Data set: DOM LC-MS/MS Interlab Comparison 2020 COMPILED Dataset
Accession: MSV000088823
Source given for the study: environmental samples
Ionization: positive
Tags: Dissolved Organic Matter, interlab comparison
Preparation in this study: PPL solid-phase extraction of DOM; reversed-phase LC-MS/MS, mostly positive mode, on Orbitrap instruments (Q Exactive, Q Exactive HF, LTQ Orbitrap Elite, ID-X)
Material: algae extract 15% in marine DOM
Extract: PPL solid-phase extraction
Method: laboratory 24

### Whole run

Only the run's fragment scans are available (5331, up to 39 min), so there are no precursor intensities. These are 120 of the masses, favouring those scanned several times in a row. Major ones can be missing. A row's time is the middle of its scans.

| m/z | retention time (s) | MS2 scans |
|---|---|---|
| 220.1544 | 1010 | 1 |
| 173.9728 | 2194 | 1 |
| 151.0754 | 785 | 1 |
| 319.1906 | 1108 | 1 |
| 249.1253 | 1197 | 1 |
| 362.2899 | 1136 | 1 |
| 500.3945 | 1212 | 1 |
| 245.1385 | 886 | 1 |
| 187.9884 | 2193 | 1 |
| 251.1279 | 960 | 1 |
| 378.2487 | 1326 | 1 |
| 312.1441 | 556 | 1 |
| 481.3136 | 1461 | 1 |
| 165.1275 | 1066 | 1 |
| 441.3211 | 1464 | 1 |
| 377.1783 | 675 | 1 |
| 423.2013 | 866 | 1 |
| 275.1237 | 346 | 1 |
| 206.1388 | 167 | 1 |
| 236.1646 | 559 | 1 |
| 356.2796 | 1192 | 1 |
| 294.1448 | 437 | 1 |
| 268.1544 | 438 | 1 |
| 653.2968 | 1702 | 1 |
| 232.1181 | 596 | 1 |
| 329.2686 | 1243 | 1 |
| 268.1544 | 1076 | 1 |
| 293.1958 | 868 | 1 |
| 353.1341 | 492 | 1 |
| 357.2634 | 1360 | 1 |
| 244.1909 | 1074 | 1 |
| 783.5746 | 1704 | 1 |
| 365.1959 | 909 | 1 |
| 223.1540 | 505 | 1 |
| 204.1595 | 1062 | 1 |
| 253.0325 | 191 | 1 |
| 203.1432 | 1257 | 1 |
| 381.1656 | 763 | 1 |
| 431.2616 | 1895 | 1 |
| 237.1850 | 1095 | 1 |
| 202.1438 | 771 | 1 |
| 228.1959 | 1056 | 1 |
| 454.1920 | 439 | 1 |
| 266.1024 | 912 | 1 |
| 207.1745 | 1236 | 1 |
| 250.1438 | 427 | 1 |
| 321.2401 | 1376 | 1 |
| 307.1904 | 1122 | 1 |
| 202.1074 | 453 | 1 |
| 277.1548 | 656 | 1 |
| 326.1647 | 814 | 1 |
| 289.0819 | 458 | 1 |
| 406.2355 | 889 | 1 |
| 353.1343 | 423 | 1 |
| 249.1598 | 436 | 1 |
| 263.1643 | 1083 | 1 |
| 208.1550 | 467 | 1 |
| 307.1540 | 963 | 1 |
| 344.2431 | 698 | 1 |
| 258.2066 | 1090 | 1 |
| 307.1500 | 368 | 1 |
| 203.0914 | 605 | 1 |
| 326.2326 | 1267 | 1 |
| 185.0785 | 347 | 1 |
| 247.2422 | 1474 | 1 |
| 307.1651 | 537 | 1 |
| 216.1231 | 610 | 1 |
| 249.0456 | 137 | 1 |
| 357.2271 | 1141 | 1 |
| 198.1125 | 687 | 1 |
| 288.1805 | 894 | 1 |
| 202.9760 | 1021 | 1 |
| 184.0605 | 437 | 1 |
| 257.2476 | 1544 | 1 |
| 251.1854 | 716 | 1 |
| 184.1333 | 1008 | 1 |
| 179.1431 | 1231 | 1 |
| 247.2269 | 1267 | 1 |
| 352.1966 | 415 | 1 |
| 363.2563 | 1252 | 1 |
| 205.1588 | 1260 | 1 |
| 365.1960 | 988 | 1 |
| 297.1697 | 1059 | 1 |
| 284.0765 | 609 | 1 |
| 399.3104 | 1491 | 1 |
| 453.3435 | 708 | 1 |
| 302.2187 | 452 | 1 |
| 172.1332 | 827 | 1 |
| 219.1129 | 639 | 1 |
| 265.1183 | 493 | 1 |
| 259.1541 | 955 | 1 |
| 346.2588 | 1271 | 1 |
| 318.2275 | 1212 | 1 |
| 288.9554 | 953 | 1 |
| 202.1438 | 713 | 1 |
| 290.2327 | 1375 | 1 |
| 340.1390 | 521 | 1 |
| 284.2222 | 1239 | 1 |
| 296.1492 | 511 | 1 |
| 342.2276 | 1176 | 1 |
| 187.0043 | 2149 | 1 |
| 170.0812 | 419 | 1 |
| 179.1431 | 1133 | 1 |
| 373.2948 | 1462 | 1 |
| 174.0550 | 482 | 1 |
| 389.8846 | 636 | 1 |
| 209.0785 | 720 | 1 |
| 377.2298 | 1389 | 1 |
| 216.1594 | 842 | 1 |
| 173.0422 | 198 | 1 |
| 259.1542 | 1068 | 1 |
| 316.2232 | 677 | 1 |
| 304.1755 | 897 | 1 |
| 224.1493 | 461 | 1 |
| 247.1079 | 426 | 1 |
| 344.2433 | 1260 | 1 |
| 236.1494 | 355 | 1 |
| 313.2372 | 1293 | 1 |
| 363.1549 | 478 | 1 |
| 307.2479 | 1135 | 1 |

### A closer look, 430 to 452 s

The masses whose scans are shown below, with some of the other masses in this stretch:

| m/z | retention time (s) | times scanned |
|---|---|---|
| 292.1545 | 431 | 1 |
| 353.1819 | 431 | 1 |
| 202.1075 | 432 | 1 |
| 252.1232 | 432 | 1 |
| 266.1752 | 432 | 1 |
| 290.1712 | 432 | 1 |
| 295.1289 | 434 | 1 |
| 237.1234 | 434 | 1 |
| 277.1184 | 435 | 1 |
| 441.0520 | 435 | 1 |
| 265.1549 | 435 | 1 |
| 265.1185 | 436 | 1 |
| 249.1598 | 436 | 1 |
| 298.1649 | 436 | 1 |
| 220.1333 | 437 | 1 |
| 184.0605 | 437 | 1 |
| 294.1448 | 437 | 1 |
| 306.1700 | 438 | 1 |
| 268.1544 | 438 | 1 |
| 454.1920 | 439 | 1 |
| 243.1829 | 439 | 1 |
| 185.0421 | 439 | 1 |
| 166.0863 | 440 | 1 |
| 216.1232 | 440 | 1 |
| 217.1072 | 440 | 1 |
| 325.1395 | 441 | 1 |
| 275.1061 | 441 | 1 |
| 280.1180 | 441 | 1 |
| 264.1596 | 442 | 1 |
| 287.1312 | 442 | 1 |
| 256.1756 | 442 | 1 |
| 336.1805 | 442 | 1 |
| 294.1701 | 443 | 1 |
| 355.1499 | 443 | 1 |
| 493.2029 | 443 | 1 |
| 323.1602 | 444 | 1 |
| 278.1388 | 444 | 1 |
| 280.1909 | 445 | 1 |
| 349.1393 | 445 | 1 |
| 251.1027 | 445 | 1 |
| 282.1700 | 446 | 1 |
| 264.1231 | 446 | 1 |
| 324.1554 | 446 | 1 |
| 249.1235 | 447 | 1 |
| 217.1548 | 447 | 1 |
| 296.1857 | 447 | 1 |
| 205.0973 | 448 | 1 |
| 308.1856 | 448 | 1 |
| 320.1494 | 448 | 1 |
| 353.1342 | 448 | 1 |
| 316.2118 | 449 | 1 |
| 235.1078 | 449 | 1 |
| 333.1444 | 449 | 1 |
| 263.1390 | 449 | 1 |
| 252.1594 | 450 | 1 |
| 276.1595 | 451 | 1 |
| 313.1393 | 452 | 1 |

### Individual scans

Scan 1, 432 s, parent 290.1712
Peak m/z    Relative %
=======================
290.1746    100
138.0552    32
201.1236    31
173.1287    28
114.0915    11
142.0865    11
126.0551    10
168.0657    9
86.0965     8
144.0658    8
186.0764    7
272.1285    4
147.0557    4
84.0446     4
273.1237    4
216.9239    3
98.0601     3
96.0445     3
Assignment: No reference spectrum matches. Formula: undetermined. Low-mass fragments fit 173.1287 C8H17N2O2+, 168.0657 C8H10NO3+, 144.0658 C6H10NO3+, 142.0865 C7H12NO2+, 138.0552 C7H8NO2+, 126.0551 C6H8NO2+, 114.0915 C6H12NO+, 98.0601 C5H8NO+, 96.0445 C5H6NO+, 86.0965 C5H12N+, 84.0446 C4H6NO+. Often a marker: 86.0965 (leucine or isoleucine immonium); isomers are possible.

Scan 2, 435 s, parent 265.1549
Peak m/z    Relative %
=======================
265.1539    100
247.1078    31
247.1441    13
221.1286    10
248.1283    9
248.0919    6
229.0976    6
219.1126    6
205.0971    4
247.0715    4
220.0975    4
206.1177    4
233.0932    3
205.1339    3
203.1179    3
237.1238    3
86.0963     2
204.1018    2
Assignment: Tentative composition C14H21N2O3+. This scan alone may not settle the call.
Peaks: 265.1539 = C14H21N2O3+ (precursor); 248.1283 = C14H18NO3+ loss of NH3; 247.1441 = C14H19N2O2+ loss of H2O; 237.1238 = C12H17N2O3+ loss of C2H4; 221.1286 = C12H17N2O2+ loss of C2H4O; 220.0975 = C12H14NO3+ loss of C2H7N; 219.1126 = C12H15N2O2+ loss of C2H6O; 206.1177 = C12H16NO2+ loss of C2H5NO; 205.1339 = C12H17N2O+ loss of C2H4O2; 205.0971 = C11H13N2O2+ loss of C3H8O; 204.1018 = C12H14NO2+ loss of C2H7NO; 203.1179 = C12H15N2O+ loss of C2H6O2; 86.0963 = C5H12N+ loss of C9H9NO3

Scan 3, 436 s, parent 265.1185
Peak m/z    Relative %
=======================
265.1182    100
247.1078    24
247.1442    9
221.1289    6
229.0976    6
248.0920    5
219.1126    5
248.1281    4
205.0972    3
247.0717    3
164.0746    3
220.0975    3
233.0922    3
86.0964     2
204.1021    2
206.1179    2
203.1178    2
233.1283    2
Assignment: Composition C13H17N2O4+; not identified further. This scan alone may not settle the call.
Peaks: 265.1182 = C13H17N2O4+ (precursor); 248.0920 = C13H14NO4+ loss of NH3; 247.1078 = C13H15N2O3+ loss of H2O; 233.0922 = C12H13N2O3+ loss of CH4O; 229.0976 = C13H13N2O2+ loss of 2 H2O; 221.1289 = C12H17N2O2+ loss of CO2; 220.0975 = C12H14NO3+ loss of CH3NO; 219.1126 = C12H15N2O2+ loss of CH2O2; 206.1179 = C12H16NO2+ loss of CHNO2; 205.0972 = C11H13N2O2+ loss of C2H4O2; 204.1021 = C12H14NO2+ loss of CH3NO2; 203.1178 = C12H15N2O+ loss of CH2O3; 86.0964 = C5H12N+ loss of C8H5NO4

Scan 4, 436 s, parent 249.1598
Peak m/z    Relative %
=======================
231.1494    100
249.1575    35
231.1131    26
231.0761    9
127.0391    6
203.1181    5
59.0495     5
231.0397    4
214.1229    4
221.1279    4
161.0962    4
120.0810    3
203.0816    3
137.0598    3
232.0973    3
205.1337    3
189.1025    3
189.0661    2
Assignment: Composition C14H21N2O2+; not identified further.
Peaks: 249.1575 = C14H21N2O2+ (precursor); 231.1494 = C14H19N2O+ loss of H2O; 214.1229 = C14H16NO+ loss of H2O + NH3; 203.1181 = C12H15N2O+ loss of C2H6O; 59.0495 = C3H7O+ loss of C11H14N2O

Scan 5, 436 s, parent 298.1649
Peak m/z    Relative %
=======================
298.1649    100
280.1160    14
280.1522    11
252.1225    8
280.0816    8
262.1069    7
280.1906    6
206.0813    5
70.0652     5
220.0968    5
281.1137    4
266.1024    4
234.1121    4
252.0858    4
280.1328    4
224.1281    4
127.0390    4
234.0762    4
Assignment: Tentative composition C15H24NO5+.
Peaks: 298.1649 = C15H24NO5+ (precursor); 252.1225 = C13H18NO4+ loss of C2H6O; 234.1121 = C13H16NO3+; 224.1281 = C12H18NO3+ loss of C3H6O2; 220.0968 = C12H14NO3+; 127.0390 = C6H7O3+ loss of C9H17NO2; 70.0652 = C4H8N+

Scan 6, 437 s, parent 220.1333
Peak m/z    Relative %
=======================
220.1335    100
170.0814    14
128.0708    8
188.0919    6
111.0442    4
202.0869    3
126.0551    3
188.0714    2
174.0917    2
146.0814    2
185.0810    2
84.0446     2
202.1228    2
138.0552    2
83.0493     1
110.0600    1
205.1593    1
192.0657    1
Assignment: Ion C13H18NO2+, likely [M+H]+ of C13H17NO2; structure open.

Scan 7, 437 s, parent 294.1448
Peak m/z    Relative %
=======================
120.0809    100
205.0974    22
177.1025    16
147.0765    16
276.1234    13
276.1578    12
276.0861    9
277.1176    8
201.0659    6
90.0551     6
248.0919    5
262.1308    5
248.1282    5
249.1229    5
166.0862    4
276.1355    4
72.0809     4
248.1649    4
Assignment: Ion C14H20N3O4+, likely [M+H]+ of C14H19N3O4; structure open.
Peaks: 276.1355 = C14H18N3O3+ loss of H2O; 249.1229 = C13H17N2O3+ loss of CH3NO; 248.0919 = C13H14NO4+ loss of CH6N2; 205.0974 = C11H13N2O2+ loss of C3H7NO2; 201.0659 = C11H9N2O2+; 177.1025 = C10H13N2O+ loss of C4H7NO3; 166.0862 = C9H12NO2+ loss of C5H8N2O2; 147.0765 = C5H11N2O3+ loss of C9H9NO; 120.0809 = C8H10N+ loss of C6H10N2O4; 90.0551 = C3H8NO2+

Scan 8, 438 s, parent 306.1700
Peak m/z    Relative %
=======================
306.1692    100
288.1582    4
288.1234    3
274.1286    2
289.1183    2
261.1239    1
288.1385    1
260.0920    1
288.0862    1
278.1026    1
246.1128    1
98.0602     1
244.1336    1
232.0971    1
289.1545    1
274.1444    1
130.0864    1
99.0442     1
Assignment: Tentative composition C17H24NO4+.

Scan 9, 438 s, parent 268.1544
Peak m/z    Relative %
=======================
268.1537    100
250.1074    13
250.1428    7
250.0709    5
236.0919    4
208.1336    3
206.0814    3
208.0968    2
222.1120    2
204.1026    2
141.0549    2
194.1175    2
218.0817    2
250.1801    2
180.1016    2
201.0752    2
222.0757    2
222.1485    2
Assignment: Composition C14H22NO4+; not identified further.

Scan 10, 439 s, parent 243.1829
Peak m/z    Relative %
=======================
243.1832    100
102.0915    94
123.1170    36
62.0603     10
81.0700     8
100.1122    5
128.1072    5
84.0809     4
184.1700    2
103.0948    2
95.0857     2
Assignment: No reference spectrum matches. Formula: undetermined. Low-mass fragments fit 123.1170 C9H15+, 102.0915 C5H12NO+, 100.1122 C6H14N+, 81.0700 C6H9+, 62.0603 C2H8NO+.

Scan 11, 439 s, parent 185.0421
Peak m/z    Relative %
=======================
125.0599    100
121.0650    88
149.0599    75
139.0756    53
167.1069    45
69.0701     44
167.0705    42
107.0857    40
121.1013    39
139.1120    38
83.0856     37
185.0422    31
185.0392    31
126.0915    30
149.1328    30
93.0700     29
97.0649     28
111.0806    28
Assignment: Tentative composition C6H10NaO5+. The call may need more than this one scan. Some main peaks are unassigned, so the spectrum may be mixed.

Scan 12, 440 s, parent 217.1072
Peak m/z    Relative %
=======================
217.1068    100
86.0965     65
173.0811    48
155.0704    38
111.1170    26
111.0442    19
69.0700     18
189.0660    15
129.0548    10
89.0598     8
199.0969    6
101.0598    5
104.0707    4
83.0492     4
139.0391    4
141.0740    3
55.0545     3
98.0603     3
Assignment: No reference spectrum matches. Formula: undetermined. Low-mass fragments fit 173.0811 C8H13O4+, 155.0704 C8H11O3+, 129.0548 C6H9O3+, 111.1170 C8H15+, 111.0442 C6H7O2+, 101.0598 C5H9O2+, 89.0598 C4H9O2+, 86.0965 C5H12N+, 83.0492 C5H7O+, 69.0700 C5H9+. Often a marker: 86.0965 (leucine or isoleucine immonium); isomers are possible.

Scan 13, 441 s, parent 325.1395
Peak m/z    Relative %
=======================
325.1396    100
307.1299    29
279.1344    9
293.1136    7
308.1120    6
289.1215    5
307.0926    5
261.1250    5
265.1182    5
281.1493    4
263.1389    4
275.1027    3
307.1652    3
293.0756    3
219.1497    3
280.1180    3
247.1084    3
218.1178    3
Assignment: Composition C15H21N2O6+; not identified further. This scan alone may not settle the call.
Peaks: 325.1396 = C15H21N2O6+ (precursor); 307.1299 = C15H19N2O5+ loss of H2O; 293.1136 = C14H17N2O5+ loss of CH4O; 281.1493 = C14H21N2O4+ loss of CO2; 280.1180 = C14H18NO5+ loss of CH3NO; 279.1344 = C14H19N2O4+ loss of CH2O2; 275.1027 = C14H15N2O4+; 265.1182 = C13H17N2O4+ loss of C2H4O2; 263.1389 = C14H19N2O3+ loss of CH2O3; 247.1084 = C13H15N2O3+ loss of C2H6O3; 219.1497 = C13H19N2O+ loss of C2H2O5; 218.1178 = C13H16NO2+ loss of C2H5NO4

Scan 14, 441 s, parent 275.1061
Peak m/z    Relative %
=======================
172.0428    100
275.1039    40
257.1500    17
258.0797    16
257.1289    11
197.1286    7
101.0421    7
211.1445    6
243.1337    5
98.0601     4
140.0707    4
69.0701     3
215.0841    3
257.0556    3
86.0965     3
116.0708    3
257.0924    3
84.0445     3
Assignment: Tentative composition C11H19N2O4S+.
Peaks: 275.1039 = C11H19N2O4S+ (precursor); 258.0797 = C11H16NO4S+ loss of NH3; 243.1337 = C11H19N2O4+ loss of S; 211.1445 = C11H19N2O2+ loss of O2S; 197.1286 = C10H17N2O2+ loss of CH2O2S; 172.0428 = C7H10NO2S+ loss of C4H9NO2; 140.0707 = C7H10NO2+ loss of C4H9NO2S; 101.0421 = C5H9S+ loss of C6H10N2O4; 98.0601 = C5H8NO+ loss of C6H11NO3S

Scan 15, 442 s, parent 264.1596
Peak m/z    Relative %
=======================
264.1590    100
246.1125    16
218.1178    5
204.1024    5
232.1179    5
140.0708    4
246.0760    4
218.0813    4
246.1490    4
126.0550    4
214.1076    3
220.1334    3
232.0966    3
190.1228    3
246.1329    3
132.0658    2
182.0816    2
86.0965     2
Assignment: Ion C15H22NO3+, likely [M+H]+ of C15H21NO3; structure open.

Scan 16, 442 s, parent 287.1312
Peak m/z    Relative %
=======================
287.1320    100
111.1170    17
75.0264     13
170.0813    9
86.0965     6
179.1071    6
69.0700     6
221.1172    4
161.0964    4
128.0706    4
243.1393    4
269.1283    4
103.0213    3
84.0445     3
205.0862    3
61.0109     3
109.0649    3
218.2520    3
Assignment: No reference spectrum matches. Formula: undetermined. Low-mass fragments fit 128.0706 C6H10NO2+, 111.1170 C8H15+, 109.0649 C7H9O+, 86.0965 C5H12N+, 84.0445 C4H6NO+, 69.0700 C5H9+. Often a marker: 86.0965 (leucine or isoleucine immonium), 84.0445 (glutamate or glutamine fragment); isomers are possible.

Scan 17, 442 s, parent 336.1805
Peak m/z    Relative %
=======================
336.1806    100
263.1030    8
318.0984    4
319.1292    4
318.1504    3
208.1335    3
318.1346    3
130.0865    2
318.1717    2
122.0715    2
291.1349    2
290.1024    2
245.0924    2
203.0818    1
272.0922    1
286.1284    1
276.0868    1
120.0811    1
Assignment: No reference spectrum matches. Formula: undetermined. Low-mass fragments fit 130.0865 C6H12NO2+, 122.0715 C6H8N3+, 120.0811 C8H10N+.

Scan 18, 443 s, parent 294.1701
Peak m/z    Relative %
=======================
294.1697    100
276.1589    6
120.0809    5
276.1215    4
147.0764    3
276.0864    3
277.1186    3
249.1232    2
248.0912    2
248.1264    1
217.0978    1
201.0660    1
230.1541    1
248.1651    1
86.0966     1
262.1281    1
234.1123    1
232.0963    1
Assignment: Composition C16H24NO4+; not identified further.

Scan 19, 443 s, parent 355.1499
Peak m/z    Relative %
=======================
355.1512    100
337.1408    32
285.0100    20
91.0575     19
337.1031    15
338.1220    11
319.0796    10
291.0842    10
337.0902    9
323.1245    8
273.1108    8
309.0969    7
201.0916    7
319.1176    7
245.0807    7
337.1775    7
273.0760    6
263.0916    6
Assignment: Tentative composition C16H23N2O7+. This ion alone may not settle the call.

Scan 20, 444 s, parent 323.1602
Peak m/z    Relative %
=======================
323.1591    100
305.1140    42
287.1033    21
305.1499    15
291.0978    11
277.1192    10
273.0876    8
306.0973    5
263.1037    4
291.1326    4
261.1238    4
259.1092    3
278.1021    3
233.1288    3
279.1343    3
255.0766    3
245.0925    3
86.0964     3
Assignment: Tentative composition C16H23N2O5+. This ion alone may not settle the call.

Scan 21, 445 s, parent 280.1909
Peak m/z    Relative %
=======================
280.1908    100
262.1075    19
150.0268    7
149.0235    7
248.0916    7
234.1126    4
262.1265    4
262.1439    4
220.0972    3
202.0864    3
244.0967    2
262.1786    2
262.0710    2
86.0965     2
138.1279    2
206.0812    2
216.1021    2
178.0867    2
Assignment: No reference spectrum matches. Formula: undetermined. Low-mass fragments fit 138.1279 C9H16N+, 86.0965 C5H12N+.

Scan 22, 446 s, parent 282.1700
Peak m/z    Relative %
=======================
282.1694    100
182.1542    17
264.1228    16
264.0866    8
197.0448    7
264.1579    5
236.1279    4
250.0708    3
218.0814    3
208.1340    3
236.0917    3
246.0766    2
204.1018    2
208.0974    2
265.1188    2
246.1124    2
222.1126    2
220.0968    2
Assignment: Tentative composition C15H24NO4+.

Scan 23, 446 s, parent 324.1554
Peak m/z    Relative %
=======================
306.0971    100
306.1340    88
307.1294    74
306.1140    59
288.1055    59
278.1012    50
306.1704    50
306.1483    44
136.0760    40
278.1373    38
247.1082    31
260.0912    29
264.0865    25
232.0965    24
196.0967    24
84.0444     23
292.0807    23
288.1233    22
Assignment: Tentative composition C15H22N3O5+. This ion alone may not settle the call.

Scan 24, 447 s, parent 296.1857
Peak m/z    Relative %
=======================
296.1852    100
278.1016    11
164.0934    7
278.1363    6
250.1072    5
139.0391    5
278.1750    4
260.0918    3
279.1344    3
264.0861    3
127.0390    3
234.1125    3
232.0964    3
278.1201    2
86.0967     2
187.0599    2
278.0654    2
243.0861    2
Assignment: Tentative composition C16H26NO4+. This ion alone may not settle the call.

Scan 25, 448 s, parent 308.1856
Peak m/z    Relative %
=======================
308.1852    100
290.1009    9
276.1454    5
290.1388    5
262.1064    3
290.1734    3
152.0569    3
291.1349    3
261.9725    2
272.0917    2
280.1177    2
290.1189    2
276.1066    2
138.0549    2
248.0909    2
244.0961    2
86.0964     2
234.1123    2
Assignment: Tentative composition C17H26NO4+.

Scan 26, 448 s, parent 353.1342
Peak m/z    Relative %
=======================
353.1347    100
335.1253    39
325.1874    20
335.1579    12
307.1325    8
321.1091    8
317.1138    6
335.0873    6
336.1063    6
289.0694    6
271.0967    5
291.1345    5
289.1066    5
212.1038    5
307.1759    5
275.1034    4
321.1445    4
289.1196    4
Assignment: Tentative composition C16H21N2O7+.

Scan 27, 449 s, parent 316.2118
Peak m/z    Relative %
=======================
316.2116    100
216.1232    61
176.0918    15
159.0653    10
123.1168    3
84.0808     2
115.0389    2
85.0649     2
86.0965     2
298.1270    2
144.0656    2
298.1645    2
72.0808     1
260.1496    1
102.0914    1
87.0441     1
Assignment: [M+H]+ of C16H29NO5; best candidate, uncertain: COC(=O)CCC(=O)OCCN1C(C)(C)CC(O)CC1(C)C.
Peaks: 316.2116 = C16H30NO5+ (precursor); 216.1232 = C10H18NO4+ loss of C6H12O; 176.0918 = C7H14NO4+ loss of C9H16O; 159.0653 = C7H11O4+ loss of C9H19NO; 123.1168 = C9H15+ loss of C7H15NO5; 84.0808 = C5H10N+
Chance of each structure for C16H29NO5 [M+H]+: COC(=O)CCC(=O)OCCN1C(C)(C)CC(O)CC1(C)C, p=64%; C=C(CC(=O)OC)OOCCN1C(C)(C)CC(O)CC1(C)C, p=6%; COC(=O)CCC(=O)OCCN1C(C)(C)CCC(O)C1(C)C, p=3%; none of these, p=27%

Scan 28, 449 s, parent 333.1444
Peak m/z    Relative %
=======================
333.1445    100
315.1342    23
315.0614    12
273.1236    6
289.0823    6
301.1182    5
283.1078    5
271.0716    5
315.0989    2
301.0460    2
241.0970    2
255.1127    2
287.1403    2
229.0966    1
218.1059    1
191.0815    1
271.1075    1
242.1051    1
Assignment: Ion C17H21N2O5+, likely [M+H]+ of C17H20N2O5; structure open.
Peaks: 333.1445 = C17H21N2O5+ (precursor); 315.1342 = C17H19N2O4+ loss of H2O; 301.1182 = C16H17N2O4+ loss of CH4O; 289.0823 = C14H13N2O5+ loss of C3H8; 287.1403 = C16H19N2O3+ loss of CH2O2; 283.1078 = C16H15N2O3+; 273.1236 = C15H17N2O3+ loss of C2H4O2; 271.0716 = C14H11N2O4+; 255.1127 = C15H15N2O2+ loss of C2H6O3; 241.0970 = C14H13N2O2+ loss of C3H8O3; 229.0966 = C13H13N2O2+ loss of C4H8O3; 191.0815 = C10H11N2O2+ loss of C7H10O3

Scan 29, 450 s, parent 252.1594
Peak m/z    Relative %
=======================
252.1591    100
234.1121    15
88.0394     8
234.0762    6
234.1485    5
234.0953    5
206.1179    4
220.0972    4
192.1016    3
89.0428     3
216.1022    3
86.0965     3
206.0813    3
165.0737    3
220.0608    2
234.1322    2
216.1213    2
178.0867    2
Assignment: Tentative composition C14H22NO3+.

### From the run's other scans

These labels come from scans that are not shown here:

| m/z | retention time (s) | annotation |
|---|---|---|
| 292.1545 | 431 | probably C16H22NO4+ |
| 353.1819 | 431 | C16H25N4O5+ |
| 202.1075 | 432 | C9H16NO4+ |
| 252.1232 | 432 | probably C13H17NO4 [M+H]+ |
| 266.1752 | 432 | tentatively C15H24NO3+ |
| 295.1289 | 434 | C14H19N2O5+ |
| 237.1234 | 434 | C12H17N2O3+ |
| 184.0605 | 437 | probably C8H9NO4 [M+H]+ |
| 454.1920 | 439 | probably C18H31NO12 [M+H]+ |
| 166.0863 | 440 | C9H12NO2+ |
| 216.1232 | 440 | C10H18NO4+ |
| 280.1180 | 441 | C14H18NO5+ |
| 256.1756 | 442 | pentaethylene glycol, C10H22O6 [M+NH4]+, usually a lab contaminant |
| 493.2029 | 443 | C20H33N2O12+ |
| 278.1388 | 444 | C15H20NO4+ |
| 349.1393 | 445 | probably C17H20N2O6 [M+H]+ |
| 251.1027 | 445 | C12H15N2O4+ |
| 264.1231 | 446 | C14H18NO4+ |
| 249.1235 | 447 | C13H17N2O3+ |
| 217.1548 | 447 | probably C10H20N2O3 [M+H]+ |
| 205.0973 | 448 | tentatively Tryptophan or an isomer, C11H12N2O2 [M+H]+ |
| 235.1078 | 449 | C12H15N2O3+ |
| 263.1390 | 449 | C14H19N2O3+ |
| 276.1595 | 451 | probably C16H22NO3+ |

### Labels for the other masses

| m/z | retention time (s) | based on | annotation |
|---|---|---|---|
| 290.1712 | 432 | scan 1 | unassigned |
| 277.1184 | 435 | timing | probably [M+H-NH3]+ of the molecule that gives 294.1448 (C14H19N3O4) |
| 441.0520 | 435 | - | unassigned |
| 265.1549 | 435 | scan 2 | tentatively C14H21N2O3+ |
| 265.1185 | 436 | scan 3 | probably C13H17N2O4+ |
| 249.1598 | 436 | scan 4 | C14H21N2O2+ |
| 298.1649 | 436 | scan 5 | tentatively C15H24NO5+ |
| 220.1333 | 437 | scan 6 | probably C13H17NO2 [M+H]+ |
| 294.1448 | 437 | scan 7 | probably C14H19N3O4 [M+H]+ |
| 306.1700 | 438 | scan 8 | tentatively C17H24NO4+ |
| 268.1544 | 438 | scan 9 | probably C14H22NO4+ |
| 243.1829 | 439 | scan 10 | unassigned |
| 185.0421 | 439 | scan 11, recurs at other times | tentatively C6H10NaO5+ (the spectrum may be mixed) (perhaps background, or a peak's tail) |
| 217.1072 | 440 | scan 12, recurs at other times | unassigned (perhaps background, or a peak's tail) |
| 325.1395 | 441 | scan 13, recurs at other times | probably C15H21N2O6+ (perhaps background, or a peak's tail) |
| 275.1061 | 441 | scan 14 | tentatively C11H19N2O4S+ |
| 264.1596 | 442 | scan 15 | probably C15H21NO3 [M+H]+ |
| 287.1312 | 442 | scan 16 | unassigned |
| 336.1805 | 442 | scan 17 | unassigned |
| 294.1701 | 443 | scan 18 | probably C16H24NO4+ |
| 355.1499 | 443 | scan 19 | tentatively C16H23N2O7+ |
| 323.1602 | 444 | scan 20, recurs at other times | tentatively C16H23N2O5+ (perhaps background, or a peak's tail) |
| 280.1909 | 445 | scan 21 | unassigned |
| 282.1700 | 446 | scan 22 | tentatively C15H24NO4+ |
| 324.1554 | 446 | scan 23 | tentatively C15H22N3O5+ |
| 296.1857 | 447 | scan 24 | tentatively C16H26NO4+ |
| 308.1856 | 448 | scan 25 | tentatively C17H26NO4+ |
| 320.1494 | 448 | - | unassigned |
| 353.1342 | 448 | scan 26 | tentatively C16H21N2O7+ |
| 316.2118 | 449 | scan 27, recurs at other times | tentatively COC(=O)CCC(=O)OCCN1C(C)(C)CC(O)CC1(C)C, C16H29NO5 [M+H]+, usually a lab contaminant (perhaps background, or a peak's tail) |
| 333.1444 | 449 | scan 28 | probably C17H20N2O5 [M+H]+ |
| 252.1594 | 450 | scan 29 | tentatively C14H22NO3+ |
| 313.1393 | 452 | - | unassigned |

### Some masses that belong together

- At 437 s, 2 masses probably come from one molecule, C14H19N3O4: 294.1448 [M+H]+ and 277.1184 [M+H-NH3]+.